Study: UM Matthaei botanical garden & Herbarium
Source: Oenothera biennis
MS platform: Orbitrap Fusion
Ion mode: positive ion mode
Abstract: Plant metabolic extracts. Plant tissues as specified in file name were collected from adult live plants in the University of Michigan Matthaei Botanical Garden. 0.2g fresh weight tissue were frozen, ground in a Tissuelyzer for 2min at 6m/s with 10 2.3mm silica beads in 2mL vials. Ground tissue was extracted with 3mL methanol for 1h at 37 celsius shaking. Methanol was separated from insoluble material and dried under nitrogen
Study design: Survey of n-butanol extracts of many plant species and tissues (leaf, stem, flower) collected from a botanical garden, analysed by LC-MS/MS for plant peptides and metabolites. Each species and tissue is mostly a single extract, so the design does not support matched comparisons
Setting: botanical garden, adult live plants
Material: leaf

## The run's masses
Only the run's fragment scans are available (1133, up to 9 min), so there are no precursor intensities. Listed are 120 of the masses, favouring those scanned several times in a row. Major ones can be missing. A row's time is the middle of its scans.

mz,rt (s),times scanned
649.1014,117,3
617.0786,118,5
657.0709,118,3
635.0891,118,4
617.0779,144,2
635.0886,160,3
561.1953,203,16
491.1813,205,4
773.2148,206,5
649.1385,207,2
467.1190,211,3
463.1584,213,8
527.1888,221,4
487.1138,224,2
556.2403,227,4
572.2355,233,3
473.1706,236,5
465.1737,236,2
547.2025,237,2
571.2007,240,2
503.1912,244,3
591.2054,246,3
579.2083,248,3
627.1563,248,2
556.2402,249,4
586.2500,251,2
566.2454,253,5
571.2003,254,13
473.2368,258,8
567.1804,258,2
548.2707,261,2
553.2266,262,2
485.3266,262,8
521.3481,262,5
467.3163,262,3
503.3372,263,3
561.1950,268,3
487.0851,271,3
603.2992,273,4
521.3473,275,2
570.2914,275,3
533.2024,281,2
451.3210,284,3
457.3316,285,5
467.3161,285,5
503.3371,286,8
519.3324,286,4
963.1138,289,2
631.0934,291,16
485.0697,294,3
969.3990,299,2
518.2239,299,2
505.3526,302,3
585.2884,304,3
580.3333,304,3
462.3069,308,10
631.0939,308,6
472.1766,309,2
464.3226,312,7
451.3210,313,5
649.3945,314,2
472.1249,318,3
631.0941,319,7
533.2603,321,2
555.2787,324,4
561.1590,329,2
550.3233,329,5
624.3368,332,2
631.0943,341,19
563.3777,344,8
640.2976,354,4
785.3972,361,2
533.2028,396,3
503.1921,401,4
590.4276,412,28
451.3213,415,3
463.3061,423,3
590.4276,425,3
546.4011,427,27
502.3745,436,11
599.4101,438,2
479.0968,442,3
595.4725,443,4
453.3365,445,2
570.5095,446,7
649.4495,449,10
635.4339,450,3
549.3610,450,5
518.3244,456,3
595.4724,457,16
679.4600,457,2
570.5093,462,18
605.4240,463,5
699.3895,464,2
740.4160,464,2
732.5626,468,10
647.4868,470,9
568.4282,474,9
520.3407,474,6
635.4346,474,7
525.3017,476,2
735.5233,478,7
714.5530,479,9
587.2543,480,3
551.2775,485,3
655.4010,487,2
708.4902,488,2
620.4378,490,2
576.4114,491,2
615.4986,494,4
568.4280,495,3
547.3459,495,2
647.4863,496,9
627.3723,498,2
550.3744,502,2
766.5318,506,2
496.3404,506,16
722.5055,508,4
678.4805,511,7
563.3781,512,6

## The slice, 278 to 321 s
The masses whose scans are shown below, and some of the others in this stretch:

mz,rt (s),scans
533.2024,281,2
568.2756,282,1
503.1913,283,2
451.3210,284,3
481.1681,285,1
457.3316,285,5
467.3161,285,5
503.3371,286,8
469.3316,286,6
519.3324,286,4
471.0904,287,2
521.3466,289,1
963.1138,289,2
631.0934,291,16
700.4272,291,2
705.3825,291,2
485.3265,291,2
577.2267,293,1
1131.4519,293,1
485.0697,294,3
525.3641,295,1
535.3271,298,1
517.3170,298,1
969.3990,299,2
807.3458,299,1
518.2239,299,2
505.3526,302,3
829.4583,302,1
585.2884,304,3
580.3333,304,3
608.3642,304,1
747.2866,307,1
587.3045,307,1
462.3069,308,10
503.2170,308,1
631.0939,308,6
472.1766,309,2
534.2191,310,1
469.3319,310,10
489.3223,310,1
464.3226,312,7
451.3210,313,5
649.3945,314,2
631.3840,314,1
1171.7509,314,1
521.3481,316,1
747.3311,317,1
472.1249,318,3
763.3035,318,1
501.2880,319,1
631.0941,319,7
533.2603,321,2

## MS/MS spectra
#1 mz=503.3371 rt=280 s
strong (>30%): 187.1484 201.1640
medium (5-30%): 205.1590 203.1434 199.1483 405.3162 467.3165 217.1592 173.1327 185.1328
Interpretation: Likely formula C30H46O6 ([M+H]+, ion C30H47O6+).
Peaks: m/z 467.3165 C30H43O4+ (loss of 2 H2O) | m/z 405.3162 C29H41O+ | m/z 217.1592 C15H21O+ | m/z 205.1590 C14H21O+ | m/z 203.1434 C14H19O+ | m/z 201.1640 C15H21+ | m/z 199.1483 C15H19+ | m/z 187.1484 C14H19+ | m/z 185.1328 C14H17+ | m/z 173.1327 C13H17+

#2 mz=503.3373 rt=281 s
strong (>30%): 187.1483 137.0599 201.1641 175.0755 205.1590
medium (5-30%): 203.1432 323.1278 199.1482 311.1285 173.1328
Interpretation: Tentative composition C30H47O6+.
Peaks: m/z 205.1590 C14H21O+ | m/z 203.1432 C14H19O+ | m/z 201.1641 C15H21+ | m/z 199.1482 C15H19+ | m/z 187.1483 C14H19+ | m/z 175.0755 C11H11O2+ | m/z 173.1328 C13H17+ | m/z 137.0599 C8H9O2+

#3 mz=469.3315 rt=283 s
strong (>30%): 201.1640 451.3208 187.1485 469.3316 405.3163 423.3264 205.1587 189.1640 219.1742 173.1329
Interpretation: The ion is C30H45O4+. Likely class: Prenol lipids.
Peaks: m/z 469.3316 precursor | m/z 423.3264 C29H43O2+ (loss of CH2O2) | m/z 405.3163 C29H41O+ (loss of CH2O2 + H2O) | m/z 219.1742 C15H23O+ | m/z 205.1587 C14H21O+ | m/z 201.1640 C15H21+ | m/z 189.1640 C14H21+ | m/z 187.1485 C14H19+ | m/z 173.1329 C13H17+

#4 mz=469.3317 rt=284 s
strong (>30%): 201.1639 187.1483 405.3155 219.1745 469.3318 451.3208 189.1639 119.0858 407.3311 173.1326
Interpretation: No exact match. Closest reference: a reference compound, C=C(C)C1CCC2(C(=O)O)CCC3(C)C(CCC4C5(C)CCC(=O)C(C)(C)C5C(O)CC43C)C12 ([M+H]+ 471.3469), shifted by -2.0157 (-H2). Likely C30H44O4, observed as [M+H]+. The formula is firmer than the structure.
Peaks: m/z 469.3318 precursor | m/z 407.3311 C29H43O+ (loss of CH2O3) | m/z 405.3155 C29H41O+ (loss of CH2O2 + H2O) | m/z 219.1745 C15H23O+ | m/z 201.1639 C15H21+ | m/z 189.1639 C14H21+ | m/z 187.1483 C14H19+ | m/z 173.1326 C13H17+ | m/z 119.0858 C9H11+

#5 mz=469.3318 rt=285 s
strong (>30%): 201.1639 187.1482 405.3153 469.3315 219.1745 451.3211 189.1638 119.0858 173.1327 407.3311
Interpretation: The ion is C30H45O4+. Likely class: Prenol lipids.
Peaks: m/z 469.3315 precursor | m/z 451.3211 C30H43O3+ (loss of H2O) | m/z 407.3311 C29H43O+ (loss of CH2O3) | m/z 219.1745 C15H23O+ | m/z 201.1639 C15H21+ | m/z 189.1638 C14H21+ | m/z 187.1482 C14H19+ | m/z 173.1327 C13H17+ | m/z 119.0858 C9H11+

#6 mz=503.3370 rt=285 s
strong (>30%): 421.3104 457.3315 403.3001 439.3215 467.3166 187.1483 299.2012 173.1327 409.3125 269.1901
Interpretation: The ion is C30H47O6+.
Peaks: m/z 467.3166 C30H43O4+ (loss of 2 H2O) | m/z 457.3315 C29H45O4+ (loss of CH2O2) | m/z 439.3215 C29H43O3+ (loss of CH2O2 + H2O) | m/z 421.3104 C29H41O2+ | m/z 409.3125 C28H41O2+ (loss of C2H6O4) | m/z 403.3001 C29H39O+ | m/z 299.2012 C20H27O2+ | m/z 269.1901 C19H25O+ | m/z 187.1483 C14H19+ | m/z 173.1327 C13H17+

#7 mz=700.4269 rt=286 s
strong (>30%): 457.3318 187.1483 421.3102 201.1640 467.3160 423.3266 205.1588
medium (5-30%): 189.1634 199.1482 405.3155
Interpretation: Likely CC1(C)CCC2(C(=O)OC3OC(CO)C(O)C(O)C3O)CCC3(C)C(=CCC4C5(C)CC(O)C(O)C(C)(CO)C5C(O)CC43C)C2C1O or a close isomer (C36H58O12, [M+NH4]+). Likely class: Prenol lipids.
Peaks: m/z 457.3318 C29H45O4+ | m/z 205.1588 C14H21O+ | m/z 201.1640 C15H21+ | m/z 199.1482 C15H19+ | m/z 187.1483 C14H19+

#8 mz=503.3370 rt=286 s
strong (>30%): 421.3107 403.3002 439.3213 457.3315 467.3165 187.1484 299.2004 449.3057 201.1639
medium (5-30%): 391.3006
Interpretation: The ion is C30H47O6+.
Peaks: m/z 467.3165 C30H43O4+ (loss of 2 H2O) | m/z 457.3315 C29H45O4+ (loss of CH2O2) | m/z 449.3057 C30H41O3+ (loss of 3 H2O) | m/z 439.3213 C29H43O3+ (loss of CH2O2 + H2O) | m/z 421.3107 C29H41O2+ | m/z 403.3002 C29H39O+ | m/z 391.3006 C28H39O+ | m/z 201.1639 C15H21+ | m/z 187.1484 C14H19+

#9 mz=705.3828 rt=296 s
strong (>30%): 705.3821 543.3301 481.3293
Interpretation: Comes out with scan 7, and the two masses fit one molecule, C36H58O12, as [M+NH4]+ there and [M+Na]+ here. So this ion is probably C36H58NaO12+.
Peaks: m/z 705.3821 precursor | m/z 543.3301 C30H48NaO7+ (loss of C6H10O5) | m/z 481.3293 C29H46NaO4+

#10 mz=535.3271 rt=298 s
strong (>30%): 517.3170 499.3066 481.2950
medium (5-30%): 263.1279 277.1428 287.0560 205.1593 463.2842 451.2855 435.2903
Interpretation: Tentatively CC1(CO)CC(O)C2(C(=O)O)CCC34CC3(C=CC3C5(C)C(O)C(O)C(O)C(C)(CO)C5CCC34C)C2C1 (C30H46O8, [M+H]+).
Peaks: m/z 517.3170 C30H45O7+ (loss of H2O) | m/z 499.3066 C30H43O6+ (loss of 2 H2O) | m/z 451.2855 C29H39O4+ | m/z 435.2903 C29H39O3+ | m/z 287.0560 C15H11O6+ | m/z 263.1279 C15H19O4+ | m/z 205.1593 C14H21O+
Possible structures for C30H46O8 [M+H]+ (probability): CC1(CO)CC(O)C2(C(=O)O)CCC34CC3(C=CC3C5(C)C(O)C(O)C(O)C(C)(CO)C5CCC34C)C2C1: 0.52 | CC1(C(=O)O)CC2C3=CCC4C5(C)CC(O)C(O)C(C)(CO)C5CCC4(C)C3(C)CCC2(C(=O)O)CC1O: 0.06 | CC1(CO)CC(O)C2(C(=O)O)CCC34CC3(C=CC3C5(C)CC(O)C(O)C(CO)(CO)C5CCC34C)C2C1: 0.03 | other: 0.39

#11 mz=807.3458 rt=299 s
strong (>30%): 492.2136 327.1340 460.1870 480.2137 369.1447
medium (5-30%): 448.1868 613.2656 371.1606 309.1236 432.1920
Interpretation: [M+H]+ of C41H50N4O13; a weak lead is C=CC1=C(C)C(Cc2[nH]c(C3c4[nH]c(Cc5[nH]c(C=O)c(C)c5CCOC5OC(CO)C(O)C(O)C5O)c(C)c4C(=O)C3C(=O)OC)c(CCC(=O)O)c2C)NC1=O or something close to it. Likely class: Tetrapyrroles and derivatives.
Peaks: m/z 613.2656 C33H41O11+ (loss of C8H10N4O2) | m/z 492.2136 C27H30N3O6+ | m/z 480.2137 C26H30N3O6+ | m/z 460.1870 C26H26N3O5+ | m/z 448.1868 C22H28N2O8+• | m/z 432.1920 C25H26N3O4+ | m/z 371.1606 C20H23N2O5+ | m/z 369.1447 C20H21N2O5+ | m/z 309.1236 C18H17N2O3+

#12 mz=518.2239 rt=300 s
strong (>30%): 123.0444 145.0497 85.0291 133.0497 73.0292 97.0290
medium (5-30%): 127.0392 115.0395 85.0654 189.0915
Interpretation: Likely formula C23H32O12 ([M+NH4]+, ion C23H36NO12+).
Peaks: m/z 189.0915 C12H13O2+ | m/z 145.0497 C6H9O4+ | m/z 133.0497 C5H9O4+ | m/z 127.0392 C6H7O3+ | m/z 123.0444 C7H7O2+ | m/z 115.0395 C5H7O3+ | m/z 97.0290 C5H5O2+ | m/z 85.0654 C5H9O+ | m/z 85.0291 C4H5O2+ | m/z 73.0292 C3H5O2+

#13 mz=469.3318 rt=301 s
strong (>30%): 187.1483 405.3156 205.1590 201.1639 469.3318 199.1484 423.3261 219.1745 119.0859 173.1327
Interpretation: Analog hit: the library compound | C=C(C)C1CCC2(C(=O)O)CCC3(C)C(CCC4C5(C)CCC(=O)C(C)(C)C5C(O)CC43C)C12 | [M+H]+ | delta -2.0157 | -H2. Ion C30H45O4+, neutral C30H44O4. Likely change: two fewer hydrogens (one more ring or double bond). Treat the relationship as a lead only.
Peaks: m/z 469.3318 precursor | m/z 405.3156 C29H41O+ (loss of CH2O2 + H2O) | m/z 219.1745 C15H23O+ | m/z 205.1590 C14H21O+ | m/z 201.1639 C15H21+ | m/z 199.1484 C15H19+ | m/z 187.1483 C14H19+ | m/z 173.1327 C13H17+ | m/z 119.0859 C9H11+

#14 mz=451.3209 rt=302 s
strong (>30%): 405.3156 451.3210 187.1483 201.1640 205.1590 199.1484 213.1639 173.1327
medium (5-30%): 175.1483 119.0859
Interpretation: The ion is C30H43O3+. Likely class: Prenol lipids.
Peaks: m/z 451.3210 precursor | m/z 405.3156 C29H41O+ (loss of CH2O2) | m/z 213.1639 C16H21+ | m/z 205.1590 C14H21O+ | m/z 201.1640 C15H21+ | m/z 199.1484 C15H19+ | m/z 187.1483 C14H19+ | m/z 175.1483 C13H19+ | m/z 173.1327 C13H17+ | m/z 119.0859 C9H11+

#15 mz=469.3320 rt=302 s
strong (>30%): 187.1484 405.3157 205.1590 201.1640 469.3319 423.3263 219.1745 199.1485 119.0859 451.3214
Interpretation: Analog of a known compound (C=C(C)C1CCC2(C(=O)O)CCC3(C)C(CCC4C5(C)CCC(=O)C(C)(C)C5C(O)CC43C)C12); mass difference -2.0157, -H2. That gives C30H44O4 ([M+H]+). Probably two fewer hydrogens (one more ring or double bond); the site is not known. Treat the relationship as a lead only.
Peaks: m/z 469.3319 precursor | m/z 451.3214 C30H43O3+ (loss of H2O) | m/z 405.3157 C29H41O+ (loss of CH2O2 + H2O) | m/z 219.1745 C15H23O+ | m/z 205.1590 C14H21O+ | m/z 201.1640 C15H21+ | m/z 199.1485 C15H19+ | m/z 187.1484 C14H19+ | m/z 119.0859 C9H11+

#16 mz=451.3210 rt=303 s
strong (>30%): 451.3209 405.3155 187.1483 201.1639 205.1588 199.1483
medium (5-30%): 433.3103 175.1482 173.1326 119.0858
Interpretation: The ion is C30H43O3+. Likely class: Prenol lipids.
Peaks: m/z 451.3209 precursor | m/z 433.3103 C30H41O2+ (loss of H2O) | m/z 405.3155 C29H41O+ (loss of CH2O2) | m/z 205.1588 C14H21O+ | m/z 201.1639 C15H21+ | m/z 199.1483 C15H19+ | m/z 187.1483 C14H19+ | m/z 175.1482 C13H19+ | m/z 173.1326 C13H17+ | m/z 119.0858 C9H11+

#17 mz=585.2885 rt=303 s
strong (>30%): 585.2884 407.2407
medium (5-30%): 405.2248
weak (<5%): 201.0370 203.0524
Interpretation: Likely formula C27H46O12 ([M+Na]+, ion C27H46NaO12+). Likely class: Prenol lipids.
Peaks: m/z 585.2884 precursor | m/z 407.2407 C21H36NaO6+ (loss of C6H10O6) | m/z 203.0524 C6H12NaO6+ | m/z 201.0370 C6H10NaO6+

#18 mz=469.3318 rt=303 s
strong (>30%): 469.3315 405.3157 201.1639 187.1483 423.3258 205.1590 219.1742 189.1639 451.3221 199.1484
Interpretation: Level 3: related to the [M+H]+ ion of a known compound, C=C(C)C1CCC2(C(=O)O)CCC3(C)C(CCC4C5(C)CCC(=O)C(C)(C)C5C(O)CC43C)C12, with -H2 (-2.0157 Da). So [M+H]+ of C30H44O4. The link is tentative.
Peaks: m/z 469.3315 precursor | m/z 451.3221 C30H43O3+ (loss of H2O) | m/z 405.3157 C29H41O+ (loss of CH2O2 + H2O) | m/z 219.1742 C15H23O+ | m/z 205.1590 C14H21O+ | m/z 201.1639 C15H21+ | m/z 199.1484 C15H19+ | m/z 189.1639 C14H21+ | m/z 187.1483 C14H19+

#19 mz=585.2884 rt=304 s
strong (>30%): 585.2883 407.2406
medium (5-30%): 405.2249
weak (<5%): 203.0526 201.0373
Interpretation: Likely formula C27H46O12 ([M+Na]+, ion C27H46NaO12+). Likely class: Prenol lipids.
Peaks: m/z 585.2883 precursor | m/z 407.2406 C21H36NaO6+ (loss of C6H10O6) | m/z 203.0526 C6H12NaO6+ | m/z 201.0373 C6H10NaO6+

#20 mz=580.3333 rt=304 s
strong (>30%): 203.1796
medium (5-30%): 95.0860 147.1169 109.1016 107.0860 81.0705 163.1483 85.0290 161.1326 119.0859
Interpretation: Elutes with scan 17, and together they fit one molecule, C27H46O12, as [M+Na]+ there and [M+NH4]+ here. So this ion is probably C27H50NO12+.
Peaks: m/z 203.1796 C15H23+ | m/z 163.1483 C12H19+ | m/z 161.1326 C12H17+ | m/z 147.1169 C11H15+ | m/z 119.0859 C9H11+ | m/z 109.1016 C8H13+ | m/z 107.0860 C8H11+ | m/z 95.0860 C7H11+ | m/z 85.0290 C4H5O2+ | m/z 81.0705 C6H9+

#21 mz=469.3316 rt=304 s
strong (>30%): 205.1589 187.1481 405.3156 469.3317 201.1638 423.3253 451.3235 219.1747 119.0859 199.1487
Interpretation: The ion is C30H45O4+. Likely class: Prenol lipids.
Peaks: m/z 469.3317 precursor | m/z 451.3235 C30H43O3+ (loss of H2O) | m/z 405.3156 C29H41O+ (loss of CH2O2 + H2O) | m/z 219.1747 C15H23O+ | m/z 205.1589 C14H21O+ | m/z 201.1638 C15H21+ | m/z 199.1487 C15H19+ | m/z 187.1481 C14H19+ | m/z 119.0859 C9H11+

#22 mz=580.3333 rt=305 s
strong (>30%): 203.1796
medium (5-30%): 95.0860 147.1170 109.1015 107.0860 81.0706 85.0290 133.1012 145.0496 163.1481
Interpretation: Comes out with scan 17, and together they fit one molecule, C27H46O12, as [M+Na]+ there and [M+NH4]+ here. That would make the ion C27H50NO12+.
Peaks: m/z 203.1796 C15H23+ | m/z 163.1481 C12H19+ | m/z 147.1170 C11H15+ | m/z 145.0496 C6H9O4+ | m/z 133.1012 C10H13+ | m/z 109.1015 C8H13+ | m/z 107.0860 C8H11+ | m/z 95.0860 C7H11+ | m/z 85.0290 C4H5O2+ | m/z 81.0706 C6H9+

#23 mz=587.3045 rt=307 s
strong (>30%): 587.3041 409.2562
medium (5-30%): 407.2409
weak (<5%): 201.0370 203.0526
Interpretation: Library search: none. No confident formula. Precursor loses C6H12O6 to 407.2409.

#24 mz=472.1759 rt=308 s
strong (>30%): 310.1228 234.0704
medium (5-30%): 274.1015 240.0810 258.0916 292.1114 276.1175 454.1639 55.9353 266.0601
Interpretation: Probably not a sample metabolite as such: iron adduct ion, FeC18H39NO7Cl+.

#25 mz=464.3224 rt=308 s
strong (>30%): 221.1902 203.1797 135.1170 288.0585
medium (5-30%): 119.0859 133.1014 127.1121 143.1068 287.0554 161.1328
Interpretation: Likely formula C23H42O8 ([M+NH4]+, ion C23H46NO8+).
Peaks: m/z 221.1902 C15H25O+ | m/z 203.1797 C15H23+ | m/z 161.1328 C12H17+ | m/z 143.1068 C8H15O2+ | m/z 135.1170 C10H15+ | m/z 133.1014 C10H13+ | m/z 127.1121 C8H15O+ | m/z 119.0859 C9H11+

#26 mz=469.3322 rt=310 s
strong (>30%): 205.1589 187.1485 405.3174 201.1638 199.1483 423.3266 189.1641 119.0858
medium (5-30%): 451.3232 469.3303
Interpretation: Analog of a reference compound (C=C(C)C1CCC2(C(=O)O)CCC3(C)C(CCC4C5(C)CCC(=O)C(C)(C)C5C(O)CC43C)C12); mass difference -2.0157, -H2. Formula C30H44O4, [M+H]+. The scaffold is a hypothesis.
Peaks: m/z 469.3303 precursor | m/z 451.3232 C30H43O3+ (loss of H2O) | m/z 405.3174 C29H41O+ (loss of CH2O2 + H2O) | m/z 205.1589 C14H21O+ | m/z 201.1638 C15H21+ | m/z 199.1483 C15H19+ | m/z 189.1641 C14H21+ | m/z 187.1485 C14H19+ | m/z 119.0858 C9H11+

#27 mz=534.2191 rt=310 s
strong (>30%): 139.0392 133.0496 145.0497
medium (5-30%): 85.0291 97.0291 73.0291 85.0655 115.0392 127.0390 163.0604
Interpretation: Likely formula C23H32O13 ([M+NH4]+, ion C23H36NO13+). Likely class: Fatty Acyls.
Peaks: m/z 163.0604 C6H11O5+ | m/z 145.0497 C6H9O4+ | m/z 139.0392 C7H7O3+ | m/z 133.0496 C5H9O4+ | m/z 127.0390 C6H7O3+ | m/z 115.0392 C5H7O3+ | m/z 97.0291 C5H5O2+ | m/z 85.0655 C5H9O+ | m/z 85.0291 C4H5O2+ | m/z 73.0291 C3H5O2+

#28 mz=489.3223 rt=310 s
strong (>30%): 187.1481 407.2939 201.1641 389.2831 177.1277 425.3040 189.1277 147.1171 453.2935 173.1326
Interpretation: The ion is C29H45O6+.
Peaks: m/z 201.1641 C15H21+ | m/z 189.1277 C13H17O+ | m/z 187.1481 C14H19+ | m/z 177.1277 C12H17O+ | m/z 173.1326 C13H17+ | m/z 147.1171 C11H15+
Possible structures for C29H44O6 [M+H]+ (probability): CC1(C)CCC2(C(=O)O)CCC3=C(CCC4C3(C)CCC3C4(C)CC(O)C(O)C3(C)C(=O)O)C2C1: 0.13 | other: 0.87

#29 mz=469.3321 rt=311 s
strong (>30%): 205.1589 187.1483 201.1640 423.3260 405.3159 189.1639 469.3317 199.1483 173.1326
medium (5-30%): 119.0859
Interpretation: Level 3: related to the [M+H]+ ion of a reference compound, C=C(C)C1CCC2(C(=O)O)CCC3(C)C(CCC4C5(C)CCC(=O)C(C)(C)C5C(O)CC43C)C12, with -H2 (-2.0157 Da). Formula C30H44O4, [M+H]+. Treat the relationship as a lead only.
Peaks: m/z 469.3317 precursor | m/z 405.3159 C29H41O+ (loss of CH2O2 + H2O) | m/z 205.1589 C14H21O+ | m/z 201.1640 C15H21+ | m/z 199.1483 C15H19+ | m/z 189.1639 C14H21+ | m/z 187.1483 C14H19+ | m/z 173.1326 C13H17+ | m/z 119.0859 C9H11+

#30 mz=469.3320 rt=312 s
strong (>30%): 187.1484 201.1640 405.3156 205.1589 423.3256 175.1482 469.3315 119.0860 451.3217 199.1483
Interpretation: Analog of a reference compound (C=C(C)C1CCC2(C(=O)O)CCC3(C)C(CCC4C5(C)CCC(=O)C(C)(C)C5C(O)CC43C)C12); mass difference -2.0157, -H2. So [M+H]+ of C30H44O4. Suggests two fewer hydrogens (one more ring or double bond). The formula is firmer than the structure.
Peaks: m/z 469.3315 precursor | m/z 451.3217 C30H43O3+ (loss of H2O) | m/z 405.3156 C29H41O+ (loss of CH2O2 + H2O) | m/z 205.1589 C14H21O+ | m/z 201.1640 C15H21+ | m/z 199.1483 C15H19+ | m/z 187.1484 C14H19+ | m/z 175.1482 C13H19+ | m/z 119.0860 C9H11+

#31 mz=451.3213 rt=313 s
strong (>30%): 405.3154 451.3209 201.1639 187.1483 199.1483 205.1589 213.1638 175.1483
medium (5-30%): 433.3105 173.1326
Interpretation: The ion is C30H43O3+. Likely class: Prenol lipids.
Peaks: m/z 451.3209 precursor | m/z 433.3105 C30H41O2+ (loss of H2O) | m/z 405.3154 C29H41O+ (loss of CH2O2) | m/z 213.1638 C16H21+ | m/z 205.1589 C14H21O+ | m/z 201.1639 C15H21+ | m/z 199.1483 C15H19+ | m/z 187.1483 C14H19+ | m/z 175.1483 C13H19+ | m/z 173.1326 C13H17+

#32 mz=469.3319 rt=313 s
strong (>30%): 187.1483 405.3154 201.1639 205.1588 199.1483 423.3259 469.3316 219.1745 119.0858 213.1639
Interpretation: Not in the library, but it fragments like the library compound (C=C(C)C1CCC2(C(=O)O)CCC3(C)C(CCC4C5(C)CCC(=O)C(C)(C)C5C(O)CC43C)C12) offset by -2.0157 = -H2. Ion C30H45O4+, neutral C30H44O4. Likely change: two fewer hydrogens (one more ring or double bond). The formula is firmer than the structure.
Peaks: m/z 469.3316 precursor | m/z 405.3154 C29H41O+ (loss of CH2O2 + H2O) | m/z 219.1745 C15H23O+ | m/z 213.1639 C16H21+ | m/z 205.1588 C14H21O+ | m/z 201.1639 C15H21+ | m/z 199.1483 C15H19+ | m/z 187.1483 C14H19+ | m/z 119.0858 C9H11+

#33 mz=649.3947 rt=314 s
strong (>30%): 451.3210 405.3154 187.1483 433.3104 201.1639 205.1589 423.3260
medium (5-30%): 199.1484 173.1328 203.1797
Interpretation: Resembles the [M+H]+ spectrum of 3-(Hexopyranosyloxy)-2,6,23-trihydroxyolean-12-en-28-oic acid (CC1(C)CCC2(C(=O)O)CCC3(C)C(=CCC4C5(C)CC(O)C(OC6OC(CO)C(O)C(O)C6O)C(C)(CO)C5C(O)CC43C)C2C1, m/z 667.4052); the precursor differs by -H2O. Ion formula C36H57O10+. The link is tentative.
Peaks: m/z 451.3210 C30H43O3+ (loss of C6H14O7) | m/z 423.3260 C29H43O2+ | m/z 405.3154 C29H41O+ | m/z 203.1797 C15H23+ | m/z 201.1639 C15H21+ | m/z 199.1484 C15H19+ | m/z 187.1483 C14H19+ | m/z 173.1328 C13H17+

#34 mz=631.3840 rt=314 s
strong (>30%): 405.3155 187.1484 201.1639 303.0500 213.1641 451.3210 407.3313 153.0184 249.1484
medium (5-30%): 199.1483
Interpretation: The ion is C36H55O9+.
Peaks: m/z 451.3210 C30H43O3+ (loss of C6H12O6) | m/z 407.3313 C29H43O+ | m/z 405.3155 C29H41O+ | m/z 303.0500 C15H11O7+ | m/z 249.1484 C15H21O3+ | m/z 213.1641 C16H21+ | m/z 201.1639 C15H21+ | m/z 199.1483 C15H19+ | m/z 187.1484 C14H19+ | m/z 153.0184 C7H5O4+

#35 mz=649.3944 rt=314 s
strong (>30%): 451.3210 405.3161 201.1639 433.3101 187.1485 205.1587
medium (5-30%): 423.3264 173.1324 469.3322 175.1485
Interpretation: Tentative composition C36H57O10+.
Peaks: m/z 469.3322 C30H45O4+ (loss of C6H12O6) | m/z 451.3210 C30H43O3+ (loss of C6H14O7) | m/z 423.3264 C29H43O2+ | m/z 405.3161 C29H41O+ | m/z 205.1587 C14H21O+ | m/z 201.1639 C15H21+ | m/z 187.1485 C14H19+ | m/z 175.1485 C13H19+ | m/z 173.1324 C13H17+

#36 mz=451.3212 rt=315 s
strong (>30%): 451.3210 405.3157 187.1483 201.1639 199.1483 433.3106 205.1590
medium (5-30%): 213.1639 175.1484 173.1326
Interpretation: The ion is C30H43O3+. Likely class: Prenol lipids.
Peaks: m/z 451.3210 precursor | m/z 433.3106 C30H41O2+ (loss of H2O) | m/z 405.3157 C29H41O+ (loss of CH2O2) | m/z 213.1639 C16H21+ | m/z 205.1590 C14H21O+ | m/z 201.1639 C15H21+ | m/z 199.1483 C15H19+ | m/z 187.1483 C14H19+ | m/z 175.1484 C13H19+ | m/z 173.1326 C13H17+

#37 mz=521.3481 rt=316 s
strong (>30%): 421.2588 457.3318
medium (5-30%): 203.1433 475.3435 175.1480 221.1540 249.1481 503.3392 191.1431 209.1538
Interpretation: Likely formula C30H48O7 ([M+H]+, ion C30H49O7+).
Peaks: m/z 503.3392 C30H47O6+ (loss of H2O) | m/z 475.3435 C29H47O5+ (loss of CH2O2) | m/z 457.3318 C29H45O4+ (loss of CH2O2 + H2O) | m/z 421.2588 C24H37O6+ (loss of C6H12O) | m/z 221.1540 C14H21O2+ | m/z 209.1538 C13H21O2+ | m/z 203.1433 C14H19O+ | m/z 191.1431 C13H19O+ | m/z 175.1480 C13H19+

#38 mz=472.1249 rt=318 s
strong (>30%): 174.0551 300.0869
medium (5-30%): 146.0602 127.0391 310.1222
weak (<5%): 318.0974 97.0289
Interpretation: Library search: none. No confident formula. By mass alone: 146.0602 C9H8NO+, 127.0391 C6H7O3+.

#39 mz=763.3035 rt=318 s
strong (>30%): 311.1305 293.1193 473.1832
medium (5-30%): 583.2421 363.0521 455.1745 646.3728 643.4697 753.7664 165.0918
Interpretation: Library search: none. No confident formula. Precursor loses C6H12O6 to 583.2421. By mass alone: 165.0918 C10H13O2+.

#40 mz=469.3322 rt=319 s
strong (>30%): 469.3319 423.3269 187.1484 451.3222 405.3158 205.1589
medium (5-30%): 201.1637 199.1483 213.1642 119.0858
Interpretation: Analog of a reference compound (C=C(C)C1CCC2(C(=O)O)CCC3(C)C(CCC4C5(C)CCC(=O)C(C)(C)C5C(O)CC43C)C12); mass difference -2.0157, -H2. That gives C30H44O4 ([M+H]+). The formula is firmer than the structure.
Peaks: m/z 469.3319 precursor | m/z 451.3222 C30H43O3+ (loss of H2O) | m/z 405.3158 C29H41O+ (loss of CH2O2 + H2O) | m/z 213.1642 C16H21+ | m/z 205.1589 C14H21O+ | m/z 201.1637 C15H21+ | m/z 199.1483 C15H19+ | m/z 187.1484 C14H19+ | m/z 119.0858 C9H11+

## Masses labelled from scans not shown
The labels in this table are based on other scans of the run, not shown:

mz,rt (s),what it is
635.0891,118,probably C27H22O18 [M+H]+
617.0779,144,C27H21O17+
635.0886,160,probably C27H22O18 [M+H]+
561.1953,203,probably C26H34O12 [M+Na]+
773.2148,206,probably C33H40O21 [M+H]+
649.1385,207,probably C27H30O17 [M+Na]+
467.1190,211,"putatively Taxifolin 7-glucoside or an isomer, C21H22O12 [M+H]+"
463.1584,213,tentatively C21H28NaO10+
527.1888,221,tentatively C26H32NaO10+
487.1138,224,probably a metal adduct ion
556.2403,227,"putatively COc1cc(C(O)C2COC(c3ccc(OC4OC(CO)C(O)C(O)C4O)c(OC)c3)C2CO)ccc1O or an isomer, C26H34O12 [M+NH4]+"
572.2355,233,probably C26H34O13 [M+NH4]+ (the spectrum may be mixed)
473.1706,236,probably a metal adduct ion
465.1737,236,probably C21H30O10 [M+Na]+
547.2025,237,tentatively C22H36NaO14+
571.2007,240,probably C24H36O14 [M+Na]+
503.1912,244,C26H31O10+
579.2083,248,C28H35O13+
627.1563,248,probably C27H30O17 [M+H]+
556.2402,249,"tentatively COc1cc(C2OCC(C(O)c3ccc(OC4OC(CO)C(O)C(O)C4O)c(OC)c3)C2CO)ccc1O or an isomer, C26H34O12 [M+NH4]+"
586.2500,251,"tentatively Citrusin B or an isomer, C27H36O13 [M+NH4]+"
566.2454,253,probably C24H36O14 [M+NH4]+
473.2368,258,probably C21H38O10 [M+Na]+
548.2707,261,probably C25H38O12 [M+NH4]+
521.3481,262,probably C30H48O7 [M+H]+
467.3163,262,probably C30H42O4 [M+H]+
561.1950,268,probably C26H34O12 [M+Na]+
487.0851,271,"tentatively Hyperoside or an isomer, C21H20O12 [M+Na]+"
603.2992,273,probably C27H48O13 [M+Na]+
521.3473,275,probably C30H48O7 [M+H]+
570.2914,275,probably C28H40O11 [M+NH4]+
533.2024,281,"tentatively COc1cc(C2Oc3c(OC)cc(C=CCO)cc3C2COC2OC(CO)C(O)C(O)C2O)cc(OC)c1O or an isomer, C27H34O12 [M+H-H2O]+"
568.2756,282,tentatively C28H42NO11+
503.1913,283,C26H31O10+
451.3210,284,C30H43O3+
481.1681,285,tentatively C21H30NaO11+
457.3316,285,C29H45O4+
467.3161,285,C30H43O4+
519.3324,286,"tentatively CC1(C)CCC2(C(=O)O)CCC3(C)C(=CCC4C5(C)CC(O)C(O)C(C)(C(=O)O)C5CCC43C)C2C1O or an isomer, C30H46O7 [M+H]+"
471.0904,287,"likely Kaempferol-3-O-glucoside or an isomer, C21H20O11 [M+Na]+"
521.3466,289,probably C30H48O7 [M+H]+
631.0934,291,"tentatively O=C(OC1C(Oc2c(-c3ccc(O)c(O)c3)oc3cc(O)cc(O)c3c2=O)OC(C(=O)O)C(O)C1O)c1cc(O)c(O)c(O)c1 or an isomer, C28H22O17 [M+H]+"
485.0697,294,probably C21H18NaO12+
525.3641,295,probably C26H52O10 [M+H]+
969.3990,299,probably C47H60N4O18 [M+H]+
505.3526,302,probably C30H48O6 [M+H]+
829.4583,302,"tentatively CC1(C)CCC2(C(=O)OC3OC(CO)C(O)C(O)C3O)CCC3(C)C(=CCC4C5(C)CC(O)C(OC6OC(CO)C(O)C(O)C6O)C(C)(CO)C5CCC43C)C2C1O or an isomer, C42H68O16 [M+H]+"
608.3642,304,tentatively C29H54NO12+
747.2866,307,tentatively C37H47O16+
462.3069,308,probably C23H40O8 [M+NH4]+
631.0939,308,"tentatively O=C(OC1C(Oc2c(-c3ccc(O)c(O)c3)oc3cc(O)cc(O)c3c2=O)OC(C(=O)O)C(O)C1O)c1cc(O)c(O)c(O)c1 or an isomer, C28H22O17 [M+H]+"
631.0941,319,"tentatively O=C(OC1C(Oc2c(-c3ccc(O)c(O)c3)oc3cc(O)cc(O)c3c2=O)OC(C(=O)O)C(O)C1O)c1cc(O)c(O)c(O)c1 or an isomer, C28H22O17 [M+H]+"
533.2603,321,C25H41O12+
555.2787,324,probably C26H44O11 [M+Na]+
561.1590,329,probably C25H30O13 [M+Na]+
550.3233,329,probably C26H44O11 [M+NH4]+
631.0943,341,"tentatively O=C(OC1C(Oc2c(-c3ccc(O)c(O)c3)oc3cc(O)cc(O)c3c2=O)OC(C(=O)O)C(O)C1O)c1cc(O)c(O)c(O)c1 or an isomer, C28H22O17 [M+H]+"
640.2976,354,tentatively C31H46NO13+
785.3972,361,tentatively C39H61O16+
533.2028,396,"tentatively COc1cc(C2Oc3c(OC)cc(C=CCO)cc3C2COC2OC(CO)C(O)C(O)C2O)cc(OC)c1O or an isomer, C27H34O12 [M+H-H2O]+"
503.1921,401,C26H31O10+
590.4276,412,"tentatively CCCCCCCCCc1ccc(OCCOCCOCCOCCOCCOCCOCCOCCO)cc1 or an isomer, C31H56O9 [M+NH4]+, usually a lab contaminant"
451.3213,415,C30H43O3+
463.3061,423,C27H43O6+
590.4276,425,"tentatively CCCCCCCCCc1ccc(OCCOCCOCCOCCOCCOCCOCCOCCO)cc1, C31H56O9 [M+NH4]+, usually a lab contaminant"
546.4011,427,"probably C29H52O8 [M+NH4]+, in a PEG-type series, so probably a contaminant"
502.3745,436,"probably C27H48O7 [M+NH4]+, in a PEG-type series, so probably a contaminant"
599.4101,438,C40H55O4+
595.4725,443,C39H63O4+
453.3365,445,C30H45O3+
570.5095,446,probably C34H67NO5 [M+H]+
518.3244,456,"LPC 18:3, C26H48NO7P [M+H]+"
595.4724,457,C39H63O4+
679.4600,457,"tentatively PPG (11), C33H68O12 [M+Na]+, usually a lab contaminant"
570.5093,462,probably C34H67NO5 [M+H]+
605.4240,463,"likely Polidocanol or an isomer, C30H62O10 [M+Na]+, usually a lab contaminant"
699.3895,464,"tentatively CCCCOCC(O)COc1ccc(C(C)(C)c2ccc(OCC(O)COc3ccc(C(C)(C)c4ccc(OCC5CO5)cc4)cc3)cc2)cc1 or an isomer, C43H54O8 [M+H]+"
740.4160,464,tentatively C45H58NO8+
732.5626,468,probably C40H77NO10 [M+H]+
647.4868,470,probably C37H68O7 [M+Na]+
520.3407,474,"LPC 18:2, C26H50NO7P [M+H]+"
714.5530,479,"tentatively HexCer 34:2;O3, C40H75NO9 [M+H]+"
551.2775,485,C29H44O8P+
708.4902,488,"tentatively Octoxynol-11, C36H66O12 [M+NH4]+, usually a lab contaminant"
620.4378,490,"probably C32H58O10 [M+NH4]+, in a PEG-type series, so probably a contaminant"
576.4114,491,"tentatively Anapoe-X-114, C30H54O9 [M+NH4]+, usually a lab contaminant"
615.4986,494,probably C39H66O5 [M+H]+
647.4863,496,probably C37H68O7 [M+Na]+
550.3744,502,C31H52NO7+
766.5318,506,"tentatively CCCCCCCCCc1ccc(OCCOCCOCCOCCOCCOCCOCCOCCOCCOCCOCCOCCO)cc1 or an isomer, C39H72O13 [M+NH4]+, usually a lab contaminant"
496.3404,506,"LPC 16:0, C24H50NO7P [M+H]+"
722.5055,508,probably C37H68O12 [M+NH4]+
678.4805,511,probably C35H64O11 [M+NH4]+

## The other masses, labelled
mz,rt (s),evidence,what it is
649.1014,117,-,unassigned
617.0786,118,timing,probably [M+H-H2O]+ of the molecule that gives 635.0891 (C27H22O18)
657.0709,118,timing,probably [M+Na]+ of the molecule that gives 635.0891 (C27H22O18)
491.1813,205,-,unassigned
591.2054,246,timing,probably [M+Na]+ of the molecule that gives 586.2500 (tentatively Citrusin B or an isomer)
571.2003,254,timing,probably [M+Na]+ of the molecule that gives 566.2454 (C24H36O14)
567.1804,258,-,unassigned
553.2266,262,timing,probably [M+Na]+ of the molecule that gives 548.2707 (C25H38O12)
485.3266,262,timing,probably [M+H-2H2O]+ of the molecule that gives 521.3481 (C30H48O7)
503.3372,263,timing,probably [M+H-H2O]+ of the molecule that gives 521.3481 (C30H48O7)
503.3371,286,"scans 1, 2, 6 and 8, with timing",probably [M+H-H2O]+ of the molecule that gives 521.3466 (C30H48O7)
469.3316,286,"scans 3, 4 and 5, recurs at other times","probably C30H44O4 [M+H]+ (perhaps background, or a peak's tail)"
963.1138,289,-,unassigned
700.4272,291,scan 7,"likely CC1(C)CCC2(C(=O)OC3OC(CO)C(O)C(O)C3O)CCC3(C)C(=CCC4C5(C)CC(O)C(O)C(C)(CO)C5C(O)CC43C)C2C1O or an isomer, C36H58O12 [M+NH4]+"
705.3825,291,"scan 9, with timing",probably [M+Na]+ of the molecule that gives 700.4272 (C36H58O12)
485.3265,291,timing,probably [M+H-2H2O]+ of the molecule that gives 521.3466 (C30H48O7)
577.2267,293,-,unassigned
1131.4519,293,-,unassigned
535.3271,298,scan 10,"tentatively CC1(CO)CC(O)C2(C(=O)O)CCC34CC3(C=CC3C5(C)C(O)C(O)C(O)C(C)(CO)C5CCC34C)C2C1, C30H46O8 [M+H]+"
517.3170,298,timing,probably [M+H-H2O]+ of the molecule that gives 535.3271 (C30H46O8)
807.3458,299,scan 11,"tentatively C=CC1=C(C)C(Cc2[nH]c(C3c4[nH]c(Cc5[nH]c(C=O)c(C)c5CCOC5OC(CO)C(O)C(O)C5O)c(C)c4C(=O)C3C(=O)OC)c(CCC(=O)O)c2C)NC1=O or an isomer, C41H50N4O13 [M+H]+"
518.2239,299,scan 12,probably C23H32O12 [M+NH4]+
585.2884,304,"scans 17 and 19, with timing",probably [M+Na]+ of the molecule that gives 580.3333 (C27H46O12)
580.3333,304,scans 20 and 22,probably C27H46O12 [M+NH4]+
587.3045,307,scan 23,unassigned
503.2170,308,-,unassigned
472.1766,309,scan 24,probably an iron adduct ion
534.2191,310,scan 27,probably C23H32O13 [M+NH4]+
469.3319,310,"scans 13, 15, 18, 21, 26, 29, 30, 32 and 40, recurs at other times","probably C30H44O4 [M+H]+ (perhaps background, or a peak's tail)"
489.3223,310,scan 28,C29H45O6+
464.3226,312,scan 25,probably C23H42O8 [M+NH4]+
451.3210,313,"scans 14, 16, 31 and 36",C30H43O3+
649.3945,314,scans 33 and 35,C36H57O10+
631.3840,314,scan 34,C36H55O9+
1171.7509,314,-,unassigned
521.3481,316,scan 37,probably C30H48O7 [M+H]+
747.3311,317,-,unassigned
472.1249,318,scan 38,unassigned
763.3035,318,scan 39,unassigned
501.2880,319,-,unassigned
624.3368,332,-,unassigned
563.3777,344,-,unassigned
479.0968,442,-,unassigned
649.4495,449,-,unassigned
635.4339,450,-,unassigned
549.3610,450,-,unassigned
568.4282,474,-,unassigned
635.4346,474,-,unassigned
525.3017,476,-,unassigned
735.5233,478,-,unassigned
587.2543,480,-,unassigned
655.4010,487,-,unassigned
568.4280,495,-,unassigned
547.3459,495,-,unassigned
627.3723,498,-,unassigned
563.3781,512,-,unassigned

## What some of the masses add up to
- At 118 s, 3 masses probably come from one molecule, C27H22O18: 635.0891 [M+H]+, 657.0709 [M+Na]+ and 617.0786 [M+H-H2O]+.
- At 251 s, 2 masses probably come from one molecule, tentatively Citrusin B or an isomer (C27H36O13): 586.2500 [M+NH4]+ and 591.2054 [M+Na]+.
- At 253 s, 2 masses probably come from one molecule, C24H36O14: 566.2454 [M+NH4]+ and 571.2003 [M+Na]+.
- At 261 s, 2 masses probably come from one molecule, C25H38O12: 548.2707 [M+NH4]+ and 553.2266 [M+Na]+.
- At 262 s, 3 masses probably come from one molecule, C30H48O7: 521.3481 [M+H]+, 503.3372 [M+H-H2O]+ and 485.3266 [M+H-2H2O]+.
- At 289 s, 3 masses probably come from one molecule, C30H48O7: 521.3466 [M+H]+, 503.3371 [M+H-H2O]+ and 485.3265 [M+H-2H2O]+.
- At 291 s, 2 masses probably come from one molecule, likely CC1(C)CCC2(C(=O)OC3OC(CO)C(O)C(O)C3O)CCC3(C)C(=CCC4C5(C)CC(O)C(O)C(C)(CO)C5C(O)CC43C)C2C1O or an isomer (C36H58O12): 700.4272 [M+NH4]+ and 705.3825 [M+Na]+.
- At 298 s, 2 masses probably come from one molecule, tentatively CC1(CO)CC(O)C2(C(=O)O)CCC34CC3(C=CC3C5(C)C(O)C(O)C(O)C(C)(CO)C5CCC34C)C2C1 (C30H46O8): 535.3271 [M+H]+ and 517.3170 [M+H-H2O]+.
- At 304 s, 2 masses probably come from one molecule, C27H46O12: 580.3333 [M+NH4]+ and 585.2884 [M+Na]+.